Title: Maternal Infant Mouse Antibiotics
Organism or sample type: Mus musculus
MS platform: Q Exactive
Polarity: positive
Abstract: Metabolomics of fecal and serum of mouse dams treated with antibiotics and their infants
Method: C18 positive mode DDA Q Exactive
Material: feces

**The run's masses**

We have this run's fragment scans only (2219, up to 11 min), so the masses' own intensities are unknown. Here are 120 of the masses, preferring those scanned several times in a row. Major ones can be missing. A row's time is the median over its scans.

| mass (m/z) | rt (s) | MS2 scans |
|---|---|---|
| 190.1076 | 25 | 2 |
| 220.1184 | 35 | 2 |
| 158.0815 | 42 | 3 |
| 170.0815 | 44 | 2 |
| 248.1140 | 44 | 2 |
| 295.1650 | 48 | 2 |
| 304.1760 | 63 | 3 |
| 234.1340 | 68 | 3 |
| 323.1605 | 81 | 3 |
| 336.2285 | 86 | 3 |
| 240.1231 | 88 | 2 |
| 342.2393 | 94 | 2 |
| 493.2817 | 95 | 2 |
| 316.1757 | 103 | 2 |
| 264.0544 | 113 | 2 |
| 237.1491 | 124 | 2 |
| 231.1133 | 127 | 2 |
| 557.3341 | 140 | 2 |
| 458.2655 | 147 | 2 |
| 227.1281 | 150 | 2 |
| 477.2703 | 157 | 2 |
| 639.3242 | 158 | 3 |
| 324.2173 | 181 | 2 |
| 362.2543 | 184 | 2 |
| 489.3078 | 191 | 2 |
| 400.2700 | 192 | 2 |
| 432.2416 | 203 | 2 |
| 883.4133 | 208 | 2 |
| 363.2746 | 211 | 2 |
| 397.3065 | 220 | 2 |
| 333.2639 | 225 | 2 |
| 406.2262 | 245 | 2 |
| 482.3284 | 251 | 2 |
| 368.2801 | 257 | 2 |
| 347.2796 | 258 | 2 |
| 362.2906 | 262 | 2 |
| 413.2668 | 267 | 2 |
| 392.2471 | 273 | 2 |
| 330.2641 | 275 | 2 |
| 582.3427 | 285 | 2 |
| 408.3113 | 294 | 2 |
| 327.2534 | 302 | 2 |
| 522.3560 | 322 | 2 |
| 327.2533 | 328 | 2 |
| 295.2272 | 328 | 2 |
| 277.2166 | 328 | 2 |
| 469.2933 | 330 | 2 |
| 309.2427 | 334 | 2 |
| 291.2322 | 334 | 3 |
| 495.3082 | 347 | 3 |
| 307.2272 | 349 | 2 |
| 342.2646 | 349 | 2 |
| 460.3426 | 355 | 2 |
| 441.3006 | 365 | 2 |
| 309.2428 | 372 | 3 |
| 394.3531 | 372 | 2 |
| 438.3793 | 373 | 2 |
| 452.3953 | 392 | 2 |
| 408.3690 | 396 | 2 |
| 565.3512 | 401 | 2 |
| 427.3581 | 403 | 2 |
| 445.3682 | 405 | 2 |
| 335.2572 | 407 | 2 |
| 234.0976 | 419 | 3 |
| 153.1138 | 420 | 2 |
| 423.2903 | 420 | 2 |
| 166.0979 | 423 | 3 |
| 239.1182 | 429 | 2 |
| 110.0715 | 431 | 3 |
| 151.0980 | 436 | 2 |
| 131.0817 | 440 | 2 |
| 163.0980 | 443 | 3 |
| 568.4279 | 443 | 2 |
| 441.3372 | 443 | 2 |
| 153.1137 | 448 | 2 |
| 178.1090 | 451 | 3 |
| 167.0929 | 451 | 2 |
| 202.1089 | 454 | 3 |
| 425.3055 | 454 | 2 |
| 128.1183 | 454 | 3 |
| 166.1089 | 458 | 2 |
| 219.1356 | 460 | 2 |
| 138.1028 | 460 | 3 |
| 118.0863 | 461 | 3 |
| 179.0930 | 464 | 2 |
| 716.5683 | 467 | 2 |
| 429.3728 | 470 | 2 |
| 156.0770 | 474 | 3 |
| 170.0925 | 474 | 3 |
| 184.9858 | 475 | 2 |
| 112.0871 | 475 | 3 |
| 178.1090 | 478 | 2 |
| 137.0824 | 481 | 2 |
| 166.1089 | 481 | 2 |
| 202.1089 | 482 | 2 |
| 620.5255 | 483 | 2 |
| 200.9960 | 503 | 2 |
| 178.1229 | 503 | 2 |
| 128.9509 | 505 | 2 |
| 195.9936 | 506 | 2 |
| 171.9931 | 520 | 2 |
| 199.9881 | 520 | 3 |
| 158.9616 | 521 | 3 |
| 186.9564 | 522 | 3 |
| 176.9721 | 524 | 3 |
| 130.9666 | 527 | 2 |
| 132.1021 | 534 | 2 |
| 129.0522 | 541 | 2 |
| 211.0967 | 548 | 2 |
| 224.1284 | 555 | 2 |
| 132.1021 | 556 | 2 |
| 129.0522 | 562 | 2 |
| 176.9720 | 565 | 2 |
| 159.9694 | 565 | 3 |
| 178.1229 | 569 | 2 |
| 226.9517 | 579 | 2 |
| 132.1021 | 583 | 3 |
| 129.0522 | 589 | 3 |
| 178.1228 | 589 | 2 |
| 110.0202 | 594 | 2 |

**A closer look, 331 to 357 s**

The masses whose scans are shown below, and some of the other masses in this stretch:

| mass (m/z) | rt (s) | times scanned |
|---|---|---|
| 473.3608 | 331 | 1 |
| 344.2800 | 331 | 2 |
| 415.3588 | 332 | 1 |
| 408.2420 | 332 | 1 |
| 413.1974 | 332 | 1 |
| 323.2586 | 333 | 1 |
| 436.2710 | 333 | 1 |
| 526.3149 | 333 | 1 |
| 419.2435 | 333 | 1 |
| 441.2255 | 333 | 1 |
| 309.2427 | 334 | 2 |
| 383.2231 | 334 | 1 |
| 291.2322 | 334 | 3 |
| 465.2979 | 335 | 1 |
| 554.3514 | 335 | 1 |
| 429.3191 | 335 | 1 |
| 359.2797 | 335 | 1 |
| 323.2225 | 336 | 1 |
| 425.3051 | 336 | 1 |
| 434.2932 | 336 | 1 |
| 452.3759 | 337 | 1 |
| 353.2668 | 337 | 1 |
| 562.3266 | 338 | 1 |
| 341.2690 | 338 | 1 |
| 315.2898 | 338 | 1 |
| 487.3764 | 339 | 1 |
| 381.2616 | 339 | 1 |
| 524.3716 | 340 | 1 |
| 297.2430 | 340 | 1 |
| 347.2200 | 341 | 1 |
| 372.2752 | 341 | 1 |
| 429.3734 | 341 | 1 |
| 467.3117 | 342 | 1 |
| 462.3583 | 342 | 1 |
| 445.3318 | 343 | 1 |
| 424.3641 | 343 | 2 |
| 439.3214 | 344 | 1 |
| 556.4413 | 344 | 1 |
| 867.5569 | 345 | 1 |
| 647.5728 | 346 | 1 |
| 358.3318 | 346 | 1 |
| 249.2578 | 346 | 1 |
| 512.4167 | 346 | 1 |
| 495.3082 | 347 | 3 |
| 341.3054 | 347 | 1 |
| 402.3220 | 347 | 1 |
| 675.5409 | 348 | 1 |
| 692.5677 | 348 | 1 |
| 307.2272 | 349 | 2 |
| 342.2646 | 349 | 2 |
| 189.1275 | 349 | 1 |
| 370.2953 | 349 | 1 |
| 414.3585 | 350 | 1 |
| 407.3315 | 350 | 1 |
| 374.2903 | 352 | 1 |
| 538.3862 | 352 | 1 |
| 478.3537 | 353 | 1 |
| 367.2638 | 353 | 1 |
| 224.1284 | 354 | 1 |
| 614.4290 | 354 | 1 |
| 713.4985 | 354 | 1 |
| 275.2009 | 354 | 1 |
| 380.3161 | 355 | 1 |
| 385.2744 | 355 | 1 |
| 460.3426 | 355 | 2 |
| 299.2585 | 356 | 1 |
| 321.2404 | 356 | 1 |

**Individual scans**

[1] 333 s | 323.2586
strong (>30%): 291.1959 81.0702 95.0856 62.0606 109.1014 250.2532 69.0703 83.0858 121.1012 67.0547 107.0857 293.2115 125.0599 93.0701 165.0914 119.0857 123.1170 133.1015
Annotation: C20H35O3+; most likely C20H34O3 as [M+H]+. No structure assigned.
Annotated peaks:
  m/z 293.2115 C18H29O3+ (loss of C2H6)
  m/z 165.0914 C10H13O2+ (loss of C10H22O)
  m/z 133.1015 C10H13+ (loss of C10H22O3)
  m/z 125.0599 C7H9O2+ (loss of C13H26O)
  m/z 123.1170 C9H15+
  m/z 119.0857 C9H11+
  m/z 109.1014 C8H13+
  m/z 107.0857 C8H11+
  m/z 95.0856 C7H11+
  m/z 93.0701 C7H9+
  m/z 83.0858 C6H11+
  m/z 81.0702 C6H9+
  m/z 69.0703 C5H9+
  m/z 67.0547 C5H7+

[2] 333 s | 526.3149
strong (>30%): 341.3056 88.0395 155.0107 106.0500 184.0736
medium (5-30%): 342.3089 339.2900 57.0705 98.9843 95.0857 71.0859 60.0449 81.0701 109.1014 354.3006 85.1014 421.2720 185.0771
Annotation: Tentatively the lipid LPS 18:0 (C24H48NO9P, [M+H]+).
Annotated peaks:
  m/z 421.2720 C21H42O6P+ (loss of C3H7NO3)
  m/z 354.3006 C21H40NO3+ (loss of C3H9O6P)
  m/z 341.3056 C21H41O3+ (loss of C3H8NO6P)
  m/z 339.2900 C21H39O3+ (loss of C3H10NO6P)
  m/z 184.0736 C5H15NO4P+
  m/z 155.0107 C3H8O5P+
  m/z 109.1014 C8H13+
  m/z 106.0500 C3H8NO3+
  m/z 98.9843 H4O4P+
  m/z 95.0857 C7H11+
  m/z 88.0395 C3H6NO2+
  m/z 85.1014 C6H13+
  m/z 81.0701 C6H9+
  m/z 71.0859 C5H11+
  m/z 60.0449 C2H6NO+
  m/z 57.0705 C4H9+

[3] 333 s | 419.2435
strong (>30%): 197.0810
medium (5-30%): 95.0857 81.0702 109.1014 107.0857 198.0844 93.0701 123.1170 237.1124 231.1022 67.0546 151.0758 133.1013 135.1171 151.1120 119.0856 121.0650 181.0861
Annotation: C24H35O6+; most likely C24H34O6 as [M+H]+. No structure assigned. Likely class: Prenol lipids.
Candidates for C24H34O6 [M+H]+, with the chance of each:
  COC1=C(OC)C(=O)C(CC=C(C)CCC=C(C)CCCC(C)C(=O)O)=C(C)C1=O (in silico) (0.11)
  none of these (0.89)
Annotated peaks:
  m/z 237.1124 C13H17O4+ (loss of C11H18O2)
  m/z 231.1022 C14H15O3+ (loss of C10H20O3)
  m/z 197.0810 C10H13O4+
  m/z 181.0861 C10H13O3+
  m/z 151.1120 C10H15O+
  m/z 151.0758 C9H11O2+
  m/z 135.1171 C10H15+
  m/z 133.1013 C10H13+
  m/z 123.1170 C9H15+
  m/z 121.0650 C8H9O+
  m/z 119.0856 C9H11+
  m/z 109.1014 C8H13+
  m/z 107.0857 C8H11+
  m/z 95.0857 C7H11+
  m/z 93.0701 C7H9+
  m/z 81.0702 C6H9+
  m/z 67.0546 C5H7+

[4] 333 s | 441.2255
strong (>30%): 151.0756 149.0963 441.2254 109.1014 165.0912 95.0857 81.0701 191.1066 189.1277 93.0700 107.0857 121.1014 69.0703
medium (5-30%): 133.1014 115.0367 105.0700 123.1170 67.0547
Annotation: Elutes with scan 3, and the two masses fit one molecule, C24H34O6, as [M+H]+ there and [M+Na]+ here. So this ion is probably C24H34NaO6+.
Annotated peaks:
  m/z 441.2254 C24H34NaO6+ precursor
  m/z 191.1066 C12H15O2+
  m/z 189.1277 C13H17O+
  m/z 165.0912 C10H13O2+
  m/z 151.0756 C9H11O2+
  m/z 149.0963 C10H13O+
  m/z 133.1014 C10H13+
  m/z 123.1170 C9H15+
  m/z 115.0367 C3H8NaO3+
  m/z 109.1014 C8H13+
  m/z 107.0857 C8H11+
  m/z 105.0700 C8H9+
  m/z 95.0857 C7H11+
  m/z 93.0700 C7H9+
  m/z 81.0701 C6H9+
  m/z 69.0703 C5H9+
  m/z 67.0547 C5H7+

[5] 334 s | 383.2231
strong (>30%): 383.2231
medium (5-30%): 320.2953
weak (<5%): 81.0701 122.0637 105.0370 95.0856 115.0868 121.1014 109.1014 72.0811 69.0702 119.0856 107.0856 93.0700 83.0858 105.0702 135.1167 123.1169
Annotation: By mass alone: 135.1167 C10H15+, 123.1169 C9H15+, 119.0856 C9H11+, 115.0868 C5H11N2O+, 109.1014 C8H13+, 107.0856 C8H11+, 105.0702 C8H9+, 95.0856 C7H11+, 93.0700 C7H9+, 83.0858 C6H11+, 81.0701 C6H9+, 72.0811 C4H10N+, 69.0702 C5H9+.

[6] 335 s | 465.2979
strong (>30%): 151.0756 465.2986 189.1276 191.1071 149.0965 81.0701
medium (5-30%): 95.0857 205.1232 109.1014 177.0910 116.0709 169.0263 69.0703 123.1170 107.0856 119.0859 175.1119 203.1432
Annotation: C28H42NaO4+; most likely C28H42O4 as [M+Na]+. No structure assigned. This scan alone may not settle the call.
Annotated peaks:
  m/z 465.2986 C28H42NaO4+ precursor
  m/z 205.1232 C13H17O2+
  m/z 203.1432 C14H19O+
  m/z 191.1071 C12H15O2+
  m/z 189.1276 C13H17O+
  m/z 177.0910 C11H13O2+
  m/z 175.1119 C12H15O+
  m/z 169.0263 C9H6NaO2+
  m/z 151.0756 C9H11O2+
  m/z 149.0965 C10H13O+
  m/z 123.1170 C9H15+
  m/z 119.0859 C9H11+
  m/z 109.1014 C8H13+
  m/z 107.0856 C8H11+
  m/z 95.0857 C7H11+
  m/z 81.0701 C6H9+
  m/z 69.0703 C5H9+

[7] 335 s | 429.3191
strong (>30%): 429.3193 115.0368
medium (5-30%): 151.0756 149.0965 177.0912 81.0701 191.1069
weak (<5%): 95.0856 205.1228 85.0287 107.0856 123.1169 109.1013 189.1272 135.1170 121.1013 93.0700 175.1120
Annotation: C22H46NaO6+; most likely C22H46O6 as [M+Na]+. No structure assigned.
Annotated peaks:
  m/z 429.3193 C22H46NaO6+ precursor
  m/z 151.0756 C9H11O2+
  m/z 149.0965 C10H13O+
  m/z 115.0368 C3H8NaO3+
  m/z 95.0856 C7H11+
  m/z 85.0287 C4H5O2+
  m/z 81.0701 C6H9+

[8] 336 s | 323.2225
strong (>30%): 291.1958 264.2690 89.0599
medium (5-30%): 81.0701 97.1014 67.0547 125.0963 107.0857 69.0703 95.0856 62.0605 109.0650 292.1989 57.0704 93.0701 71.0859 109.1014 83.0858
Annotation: Ion formula C19H31O4+; adduct and structure open.
Annotated peaks:
  m/z 291.1958 C18H27O3+ (loss of CH4O)
  m/z 125.0963 C8H13O+ (loss of C11H18O3)
  m/z 109.1014 C8H13+
  m/z 109.0650 C7H9O+
  m/z 107.0857 C8H11+
  m/z 97.1014 C7H13+
  m/z 95.0856 C7H11+
  m/z 93.0701 C7H9+
  m/z 83.0858 C6H11+
  m/z 81.0701 C6H9+
  m/z 71.0859 C5H11+
  m/z 69.0703 C5H9+
  m/z 67.0547 C5H7+
  m/z 57.0704 C4H9+

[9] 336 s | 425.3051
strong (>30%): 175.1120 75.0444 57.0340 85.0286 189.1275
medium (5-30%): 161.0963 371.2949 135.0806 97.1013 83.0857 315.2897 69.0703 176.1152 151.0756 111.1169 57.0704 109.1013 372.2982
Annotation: Tentative composition C28H41O3+. This scan alone may not settle the call.
Annotated peaks:
  m/z 371.2949 C25H39O2+ (loss of C3H2O)
  m/z 189.1275 C13H17O+
  m/z 175.1120 C12H15O+
  m/z 161.0963 C11H13O+
  m/z 151.0756 C9H11O2+
  m/z 135.0806 C9H11O+
  m/z 111.1169 C8H15+
  m/z 109.1013 C8H13+
  m/z 97.1013 C7H13+
  m/z 85.0286 C4H5O2+
  m/z 83.0857 C6H11+
  m/z 75.0444 C3H7O2+
  m/z 69.0703 C5H9+
  m/z 57.0704 C4H9+
  m/z 57.0340 C3H5O+

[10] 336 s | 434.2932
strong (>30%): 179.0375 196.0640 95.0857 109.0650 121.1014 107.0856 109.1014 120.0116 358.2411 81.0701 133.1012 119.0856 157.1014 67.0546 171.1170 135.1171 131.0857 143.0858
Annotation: C22H44NO5S+; most likely C22H43NO5S as [M+H]+. No structure assigned. This scan alone may not settle the call.
Candidates for C22H43NO5S [M+H]+, with the chance of each:
  CCCCCCCCCCCCCCCC(=O)NC(CSCC(O)CO)C(=O)O (0.44)
  CCCCCCCCCCCCCCCC(=O)NC(CSC(CO)CO)C(=O)O (0.06)
  none of these (0.50)
Annotated peaks:
  m/z 358.2411 C19H36NO3S+ (loss of C3H8O2)
  m/z 196.0640 C6H14NO4S+
  m/z 179.0375 C6H11O4S+
  m/z 171.1170 C13H15+
  m/z 157.1014 C12H13+
  m/z 143.0858 C11H11+
  m/z 135.1171 C10H15+
  m/z 133.1012 C10H13+
  m/z 131.0857 C10H11+
  m/z 120.0116 C3H6NO2S+
  m/z 119.0856 C9H11+
  m/z 109.1014 C8H13+
  m/z 109.0650 C7H9O+
  m/z 107.0856 C8H11+
  m/z 95.0857 C7H11+
  m/z 81.0701 C6H9+
  m/z 67.0546 C5H7+

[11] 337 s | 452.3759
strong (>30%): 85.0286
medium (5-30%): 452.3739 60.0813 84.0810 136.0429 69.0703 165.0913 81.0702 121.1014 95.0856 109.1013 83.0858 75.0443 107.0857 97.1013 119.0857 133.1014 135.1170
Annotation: By mass alone: 165.0913 C10H13O2+, 135.1170 C10H15+, 133.1014 C10H13+, 119.0857 C9H11+, 109.1013 C8H13+, 107.0857 C8H11+, 97.1013 C7H13+, 95.0856 C7H11+, 85.0286 C4H5O2+, 84.0810 C5H10N+, 83.0858 C6H11+, 81.0702 C6H9+, 75.0443 C3H7O2+, 69.0703 C5H9+, 60.0813 C3H10N+.

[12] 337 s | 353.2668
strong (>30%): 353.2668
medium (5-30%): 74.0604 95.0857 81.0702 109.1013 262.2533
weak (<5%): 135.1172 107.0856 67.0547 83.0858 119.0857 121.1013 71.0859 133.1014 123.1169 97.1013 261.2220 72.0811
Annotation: Tentative composition C19H38NaO4+.
Annotated peaks:
  m/z 353.2668 C19H38NaO4+ precursor
  m/z 261.2220 C18H29O+
  m/z 135.1172 C10H15+
  m/z 133.1014 C10H13+
  m/z 123.1169 C9H15+
  m/z 119.0857 C9H11+
  m/z 109.1013 C8H13+
  m/z 107.0856 C8H11+
  m/z 97.1013 C7H13+
  m/z 95.0857 C7H11+
  m/z 83.0858 C6H11+
  m/z 81.0702 C6H9+
  m/z 71.0859 C5H11+
  m/z 67.0547 C5H7+

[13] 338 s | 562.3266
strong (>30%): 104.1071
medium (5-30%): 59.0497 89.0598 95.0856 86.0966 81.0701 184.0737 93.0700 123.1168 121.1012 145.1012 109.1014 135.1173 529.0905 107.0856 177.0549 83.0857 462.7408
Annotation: By mass alone: 145.1012 C11H13+, 135.1173 C10H15+, 123.1168 C9H15+, 109.1014 C8H13+, 107.0856 C8H11+, 104.1071 C5H14NO+, 95.0856 C7H11+, 93.0700 C7H9+, 89.0598 C4H9O2+, 86.0966 C5H12N+, 83.0857 C6H11+, 81.0701 C6H9+, 59.0497 C3H7O+.

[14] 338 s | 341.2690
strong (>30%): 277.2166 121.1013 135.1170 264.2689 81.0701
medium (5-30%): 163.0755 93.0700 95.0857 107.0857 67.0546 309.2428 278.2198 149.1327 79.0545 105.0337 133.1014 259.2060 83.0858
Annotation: C20H37O4+; most likely C20H36O4 as [M+H]+. No structure assigned.
Candidates for C20H36O4 [M+H]+, with the chance of each:
  dimethyl (E)-octadec-9-enedioate, COC(=O)CCCCCCCC=CCCCCCCCC(=O)OC (0.43)
  none of these (0.57)
Annotated peaks:
  m/z 309.2428 C19H33O3+ (loss of CH4O)
  m/z 277.2166 C18H29O2+
  m/z 259.2060 C18H27O+
  m/z 163.0755 C10H11O2+
  m/z 149.1327 C11H17+ (loss of C9H20O4)
  m/z 135.1170 C10H15+
  m/z 133.1014 C10H13+
  m/z 107.0857 C8H11+
  m/z 105.0337 C7H5O+
  m/z 95.0857 C7H11+
  m/z 93.0700 C7H9+
  m/z 83.0858 C6H11+
  m/z 81.0701 C6H9+
  m/z 79.0545 C6H7+
  m/z 67.0546 C5H7+

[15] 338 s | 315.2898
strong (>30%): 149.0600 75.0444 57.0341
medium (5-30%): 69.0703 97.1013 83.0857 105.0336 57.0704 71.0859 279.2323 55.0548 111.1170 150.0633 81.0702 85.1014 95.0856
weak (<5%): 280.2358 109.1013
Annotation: C19H39O3+; most likely C19H38O3 as [M+H]+. No structure assigned.
Annotated peaks:
  m/z 111.1170 C8H15+
  m/z 97.1013 C7H13+
  m/z 95.0856 C7H11+
  m/z 85.1014 C6H13+
  m/z 83.0857 C6H11+
  m/z 81.0702 C6H9+
  m/z 75.0444 C3H7O2+
  m/z 71.0859 C5H11+
  m/z 69.0703 C5H9+
  m/z 57.0704 C4H9+
  m/z 57.0341 C3H5O+
  m/z 55.0548 C4H7+

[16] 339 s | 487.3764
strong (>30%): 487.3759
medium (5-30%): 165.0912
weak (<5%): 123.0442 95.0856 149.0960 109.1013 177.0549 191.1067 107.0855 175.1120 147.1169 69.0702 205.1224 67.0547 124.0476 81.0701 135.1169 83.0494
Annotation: By mass alone: 165.0912 C10H13O2+, 149.0960 C10H13O+, 147.1169 C11H15+, 135.1169 C10H15+, 123.0442 C7H7O2+, 109.1013 C8H13+, 107.0855 C8H11+, 95.0856 C7H11+, 83.0494 C5H7O+, 81.0701 C6H9+, 69.0702 C5H9+, 67.0547 C5H7+.

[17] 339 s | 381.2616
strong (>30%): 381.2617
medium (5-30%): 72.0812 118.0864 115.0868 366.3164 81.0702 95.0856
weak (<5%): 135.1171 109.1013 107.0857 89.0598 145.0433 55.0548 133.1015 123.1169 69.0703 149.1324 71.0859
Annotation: Tentative composition C20H38NaO5+. Another ion of the same compound would help confirm this.

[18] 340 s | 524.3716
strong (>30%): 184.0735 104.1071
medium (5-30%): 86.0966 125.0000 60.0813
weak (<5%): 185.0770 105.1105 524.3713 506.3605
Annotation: Fragments are those of a lysophosphatidylcholine. Mass fits LPC 18:0, C26H54NO7P, as [M+H]+.
Annotated peaks:
  m/z 524.3713 C26H55NO7P+ precursor
  m/z 184.0735 C5H15NO4P+
  m/z 125.0000 C2H6O4P+
  m/z 104.1071 C5H14NO+
  m/z 86.0966 C5H12N+
  m/z 60.0813 C3H10N+

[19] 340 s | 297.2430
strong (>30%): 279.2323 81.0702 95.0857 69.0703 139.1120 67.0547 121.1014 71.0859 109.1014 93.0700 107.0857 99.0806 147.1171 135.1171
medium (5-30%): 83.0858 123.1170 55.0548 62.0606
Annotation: Likely the lipid FA 18:2;O (C18H32O3, [M+H]+).
Annotated peaks:
  m/z 279.2323 C18H31O2+ (loss of H2O)
  m/z 147.1171 C11H15+
  m/z 139.1120 C9H15O+ (loss of C9H18O2)
  m/z 135.1171 C10H15+ (loss of C8H18O3)
  m/z 123.1170 C9H15+ (loss of C9H18O3)
  m/z 109.1014 C8H13+ (loss of C10H20O3)
  m/z 107.0857 C8H11+ (loss of C10H22O3)
  m/z 99.0806 C6H11O+ (loss of C12H22O2)
  m/z 95.0857 C7H11+
  m/z 93.0700 C7H9+
  m/z 83.0858 C6H11+
  m/z 81.0702 C6H9+
  m/z 71.0859 C5H11+
  m/z 69.0703 C5H9+
  m/z 67.0547 C5H7+
  m/z 55.0548 C4H7+

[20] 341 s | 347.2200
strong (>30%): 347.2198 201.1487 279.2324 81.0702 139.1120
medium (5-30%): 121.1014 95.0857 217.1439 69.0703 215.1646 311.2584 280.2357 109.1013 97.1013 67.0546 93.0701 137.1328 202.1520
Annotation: Tentative composition C19H32NaO4+.
Annotated peaks:
  m/z 347.2198 C19H32NaO4+ precursor
  m/z 279.2324 C18H31O2+ (loss of CHNaO2)
  m/z 217.1439 C11H21O4+ (loss of C8H11Na)
  m/z 215.1646 C12H23O3+ (loss of C7H9NaO)
  m/z 201.1487 C11H21O3+ (loss of C8H11NaO)
  m/z 139.1120 C9H15O+
  m/z 137.1328 C10H17+
  m/z 109.1013 C8H13+
  m/z 97.1013 C7H13+
  m/z 95.0857 C7H11+
  m/z 93.0701 C7H9+
  m/z 81.0702 C6H9+
  m/z 69.0703 C5H9+
  m/z 67.0546 C5H7+

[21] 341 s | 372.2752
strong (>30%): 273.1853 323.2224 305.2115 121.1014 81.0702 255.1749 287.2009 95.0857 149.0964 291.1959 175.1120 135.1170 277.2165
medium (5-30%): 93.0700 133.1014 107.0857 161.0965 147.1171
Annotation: C20H38NO5+; most likely C20H34O5 as [M+NH4]+. No structure assigned.
Annotated peaks:
  m/z 323.2224 C19H31O4+
  m/z 305.2115 C19H29O3+
  m/z 291.1959 C18H27O3+
  m/z 287.2009 C19H27O2+
  m/z 277.2165 C18H29O2+
  m/z 273.1853 C18H25O2+
  m/z 255.1749 C18H23O+
  m/z 175.1120 C12H15O+
  m/z 161.0965 C11H13O+
  m/z 149.0964 C10H13O+
  m/z 147.1171 C11H15+
  m/z 135.1170 C10H15+
  m/z 133.1014 C10H13+
  m/z 107.0857 C8H11+
  m/z 95.0857 C7H11+
  m/z 93.0700 C7H9+
  m/z 81.0702 C6H9+

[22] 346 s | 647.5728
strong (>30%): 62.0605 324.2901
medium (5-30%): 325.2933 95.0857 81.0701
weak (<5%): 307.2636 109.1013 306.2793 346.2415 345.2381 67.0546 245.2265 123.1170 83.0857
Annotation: Ion formula C40H75N2O4+; adduct and structure open.
Annotated peaks:
  m/z 324.2901 C20H38NO2+
  m/z 307.2636 C20H35O2+
  m/z 306.2793 C20H36NO+
  m/z 109.1013 C8H13+
  m/z 95.0857 C7H11+
  m/z 81.0701 C6H9+
  m/z 62.0605 C2H8NO+

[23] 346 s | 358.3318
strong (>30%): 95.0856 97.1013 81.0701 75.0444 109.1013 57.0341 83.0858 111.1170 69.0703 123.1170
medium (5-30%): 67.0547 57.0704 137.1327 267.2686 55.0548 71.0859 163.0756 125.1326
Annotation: Ion formula C21H44NO3+; adduct and structure open.
Annotated peaks:
  m/z 267.2686 C18H35O+ (loss of C3H9NO2)
  m/z 137.1327 C10H17+
  m/z 125.1326 C9H17+
  m/z 123.1170 C9H15+
  m/z 111.1170 C8H15+
  m/z 109.1013 C8H13+
  m/z 97.1013 C7H13+
  m/z 95.0856 C7H11+
  m/z 83.0858 C6H11+
  m/z 81.0701 C6H9+
  m/z 75.0444 C3H7O2+
  m/z 71.0859 C5H11+
  m/z 69.0703 C5H9+
  m/z 67.0547 C5H7+
  m/z 57.0704 C4H9+
  m/z 57.0341 C3H5O+
  m/z 55.0548 C4H7+

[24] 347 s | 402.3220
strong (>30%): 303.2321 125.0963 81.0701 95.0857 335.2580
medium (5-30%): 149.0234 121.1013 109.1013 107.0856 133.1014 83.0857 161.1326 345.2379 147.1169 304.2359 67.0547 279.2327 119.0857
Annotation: Tentative composition C22H44NO5+.
Annotated peaks:
  m/z 335.2580 C21H35O3+
  m/z 303.2321 C20H31O2+
  m/z 161.1326 C12H17+
  m/z 147.1169 C11H15+
  m/z 133.1014 C10H13+
  m/z 125.0963 C8H13O+
  m/z 119.0857 C9H11+
  m/z 109.1013 C8H13+
  m/z 107.0856 C8H11+
  m/z 95.0857 C7H11+
  m/z 83.0857 C6H11+
  m/z 81.0701 C6H9+
  m/z 67.0547 C5H7+

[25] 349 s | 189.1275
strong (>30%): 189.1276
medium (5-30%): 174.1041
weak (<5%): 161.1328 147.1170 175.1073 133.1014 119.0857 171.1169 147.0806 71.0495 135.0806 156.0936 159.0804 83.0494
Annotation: Ion formula C13H17O+; adduct and structure open. May be an in-source fragment.
Annotated peaks:
  m/z 189.1276 C13H17O+ precursor
  m/z 174.1041 C12H14O+•
  m/z 171.1169 C13H15+ (loss of H2O)
  m/z 161.1328 C12H17+ (loss of CO)
  m/z 159.0804 C11H11O+ (loss of C2H6)
  m/z 147.1170 C11H15+ (loss of C2H2O)
  m/z 147.0806 C10H11O+ (loss of C3H6)
  m/z 135.0806 C9H11O+ (loss of C4H6)
  m/z 133.1014 C10H13+ (loss of C3H4O)
  m/z 119.0857 C9H11+ (loss of C4H6O)
  m/z 71.0495 C4H7O+ (loss of C9H10)

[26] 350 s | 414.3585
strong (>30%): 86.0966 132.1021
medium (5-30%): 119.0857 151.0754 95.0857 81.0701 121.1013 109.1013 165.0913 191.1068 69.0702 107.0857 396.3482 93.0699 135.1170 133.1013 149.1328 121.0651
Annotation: Ion formula C24H48NO4+; adduct and structure open. Likely class: Carboxylic acids and derivatives.
Annotated peaks:
  m/z 396.3482 C24H46NO3+ (loss of H2O)
  m/z 191.1068 C12H15O2+
  m/z 165.0913 C10H13O2+
  m/z 151.0754 C9H11O2+
  m/z 149.1328 C11H17+
  m/z 135.1170 C10H15+
  m/z 133.1013 C10H13+
  m/z 132.1021 C6H14NO2+
  m/z 121.0651 C8H9O+
  m/z 119.0857 C9H11+
  m/z 109.1013 C8H13+
  m/z 107.0857 C8H11+
  m/z 95.0857 C7H11+
  m/z 93.0699 C7H9+
  m/z 86.0966 C5H12N+
  m/z 81.0701 C6H9+
  m/z 69.0702 C5H9+

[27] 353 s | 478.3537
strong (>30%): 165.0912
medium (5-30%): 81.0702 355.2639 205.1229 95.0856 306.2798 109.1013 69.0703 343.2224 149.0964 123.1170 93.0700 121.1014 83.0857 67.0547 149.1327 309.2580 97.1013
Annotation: C28H48NO5+; most likely C28H44O5 as [M+NH4]+. No structure assigned.
Annotated peaks:
  m/z 306.2798 C20H36NO+ (loss of C8H12O4)
  m/z 205.1229 C13H17O2+
  m/z 165.0912 C10H13O2+
  m/z 149.1327 C11H17+
  m/z 149.0964 C10H13O+
  m/z 123.1170 C9H15+
  m/z 109.1013 C8H13+
  m/z 97.1013 C7H13+
  m/z 95.0856 C7H11+
  m/z 93.0700 C7H9+
  m/z 83.0857 C6H11+
  m/z 81.0702 C6H9+
  m/z 69.0703 C5H9+
  m/z 67.0547 C5H7+

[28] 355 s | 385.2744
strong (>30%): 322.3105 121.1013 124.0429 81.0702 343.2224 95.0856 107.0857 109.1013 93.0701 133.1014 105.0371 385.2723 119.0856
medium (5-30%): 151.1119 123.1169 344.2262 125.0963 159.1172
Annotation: Ion formula C25H37O3+; adduct and structure open.
Annotated peaks:
  m/z 385.2723 C25H37O3+ precursor
  m/z 159.1172 C12H15+
  m/z 151.1119 C10H15O+
  m/z 133.1014 C10H13+
  m/z 125.0963 C8H13O+
  m/z 123.1169 C9H15+
  m/z 119.0856 C9H11+
  m/z 109.1013 C8H13+
  m/z 107.0857 C8H11+
  m/z 95.0856 C7H11+
  m/z 93.0701 C7H9+
  m/z 81.0702 C6H9+

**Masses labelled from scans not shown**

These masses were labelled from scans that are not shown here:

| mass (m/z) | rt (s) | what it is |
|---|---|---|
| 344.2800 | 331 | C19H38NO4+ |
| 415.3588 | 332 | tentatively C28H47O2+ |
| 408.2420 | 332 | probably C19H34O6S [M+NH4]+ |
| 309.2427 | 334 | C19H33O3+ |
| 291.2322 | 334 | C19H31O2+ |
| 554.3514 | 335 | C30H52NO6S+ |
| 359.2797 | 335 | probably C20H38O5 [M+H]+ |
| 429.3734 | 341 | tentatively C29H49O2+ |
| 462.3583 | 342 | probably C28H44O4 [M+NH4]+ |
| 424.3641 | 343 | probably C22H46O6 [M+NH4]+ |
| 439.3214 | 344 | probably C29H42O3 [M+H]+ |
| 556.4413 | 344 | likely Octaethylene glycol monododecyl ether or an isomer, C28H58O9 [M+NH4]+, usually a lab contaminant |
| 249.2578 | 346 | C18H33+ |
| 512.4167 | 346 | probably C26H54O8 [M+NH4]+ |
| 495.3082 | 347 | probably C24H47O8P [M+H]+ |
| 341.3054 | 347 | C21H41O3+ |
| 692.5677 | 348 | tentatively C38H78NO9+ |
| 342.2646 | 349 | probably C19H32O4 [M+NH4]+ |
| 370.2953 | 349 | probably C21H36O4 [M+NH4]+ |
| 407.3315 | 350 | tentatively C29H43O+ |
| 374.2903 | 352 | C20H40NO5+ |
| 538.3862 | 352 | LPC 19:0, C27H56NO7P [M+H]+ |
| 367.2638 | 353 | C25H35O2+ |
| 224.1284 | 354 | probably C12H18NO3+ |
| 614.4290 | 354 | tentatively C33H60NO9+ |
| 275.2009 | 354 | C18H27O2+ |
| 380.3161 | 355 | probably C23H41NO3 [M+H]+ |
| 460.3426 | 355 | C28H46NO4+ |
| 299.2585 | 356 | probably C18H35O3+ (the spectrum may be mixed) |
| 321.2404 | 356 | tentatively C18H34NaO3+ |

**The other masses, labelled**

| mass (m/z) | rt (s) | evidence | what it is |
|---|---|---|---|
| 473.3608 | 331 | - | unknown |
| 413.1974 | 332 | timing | probably [M+Na]+ of the molecule that gives 408.2420 (C19H34O6S) |
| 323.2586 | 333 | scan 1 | probably C20H34O3 [M+H]+ |
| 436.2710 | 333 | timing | probably [M+NH4]+ of the molecule that gives 419.2435 (C24H34O6) |
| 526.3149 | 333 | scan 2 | tentatively LPS 18:0, C24H48NO9P [M+H]+ |
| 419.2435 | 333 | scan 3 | probably C24H34O6 [M+H]+ |
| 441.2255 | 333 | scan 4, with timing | probably [M+Na]+ of the molecule that gives 419.2435 (C24H34O6) |
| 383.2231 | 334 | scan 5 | unknown |
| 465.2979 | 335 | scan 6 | probably C28H42O4 [M+Na]+ |
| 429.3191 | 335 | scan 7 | probably C22H46O6 [M+Na]+ |
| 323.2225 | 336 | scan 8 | C19H31O4+ |
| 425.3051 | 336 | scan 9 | tentatively C28H41O3+ |
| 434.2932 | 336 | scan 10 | probably C22H43NO5S [M+H]+ |
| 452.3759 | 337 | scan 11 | unknown |
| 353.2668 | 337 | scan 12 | tentatively C19H38NaO4+ |
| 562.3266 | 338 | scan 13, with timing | probably [M+K]+ of the molecule that gives 524.3716 (LPC 18:0) |
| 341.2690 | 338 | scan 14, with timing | probably [M+H-H2O]+ of the molecule that gives 359.2797 (C20H38O5) |
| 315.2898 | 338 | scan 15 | probably C19H38O3 [M+H]+ |
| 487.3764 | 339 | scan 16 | unknown |
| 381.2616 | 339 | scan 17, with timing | probably [M+Na]+ of the molecule that gives 359.2797 (C20H38O5) |
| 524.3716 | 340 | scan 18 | LPC 18:0, C26H54NO7P [M+H]+ |
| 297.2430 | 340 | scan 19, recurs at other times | likely FA 18:2;O, C18H32O3 [M+H]+ (perhaps background, or a peak's tail) |
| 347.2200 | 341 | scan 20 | tentatively C19H32NaO4+ |
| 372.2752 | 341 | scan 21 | probably C20H34O5 [M+NH4]+ |
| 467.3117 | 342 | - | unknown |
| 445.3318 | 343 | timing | probably [M+H]+ of the molecule that gives 462.3583 (C28H44O4) |
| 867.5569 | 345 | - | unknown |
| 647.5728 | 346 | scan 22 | C40H75N2O4+ |
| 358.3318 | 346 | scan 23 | C21H44NO3+ |
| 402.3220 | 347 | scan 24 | tentatively C22H44NO5+ |
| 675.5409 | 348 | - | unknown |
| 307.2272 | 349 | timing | probably [M+H-H2O]+ of the molecule that gives 342.2646 (C19H32O4) |
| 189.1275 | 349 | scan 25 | C13H17O+ |
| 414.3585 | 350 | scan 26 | C24H48NO4+ |
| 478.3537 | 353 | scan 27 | probably C28H44O5 [M+NH4]+ |
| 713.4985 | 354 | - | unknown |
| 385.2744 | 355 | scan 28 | C25H37O3+ |

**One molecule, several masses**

- At 332 s, 2 masses probably come from one molecule, C19H34O6S: 408.2420 [M+NH4]+ and 413.1974 [M+Na]+.
- At 333 s, 3 masses probably come from one molecule, C24H34O6: 419.2435 [M+H]+, 441.2255 [M+Na]+ and 436.2710 [M+NH4]+.
- At 335 s, 3 masses probably come from one molecule, C20H38O5: 359.2797 [M+H]+, 381.2616 [M+Na]+ and 341.2690 [M+H-H2O]+.
- At 340 s, 2 masses probably come from one molecule, LPC 18:0 (C26H54NO7P): 524.3716 [M+H]+ and 562.3266 [M+K]+.
- At 342 s, 2 masses probably come from one molecule, C28H44O4: 462.3583 [M+NH4]+ and 445.3318 [M+H]+.
- At 349 s, 2 masses probably come from one molecule, C19H32O4: 342.2646 [M+NH4]+ and 307.2272 [M+H-H2O]+.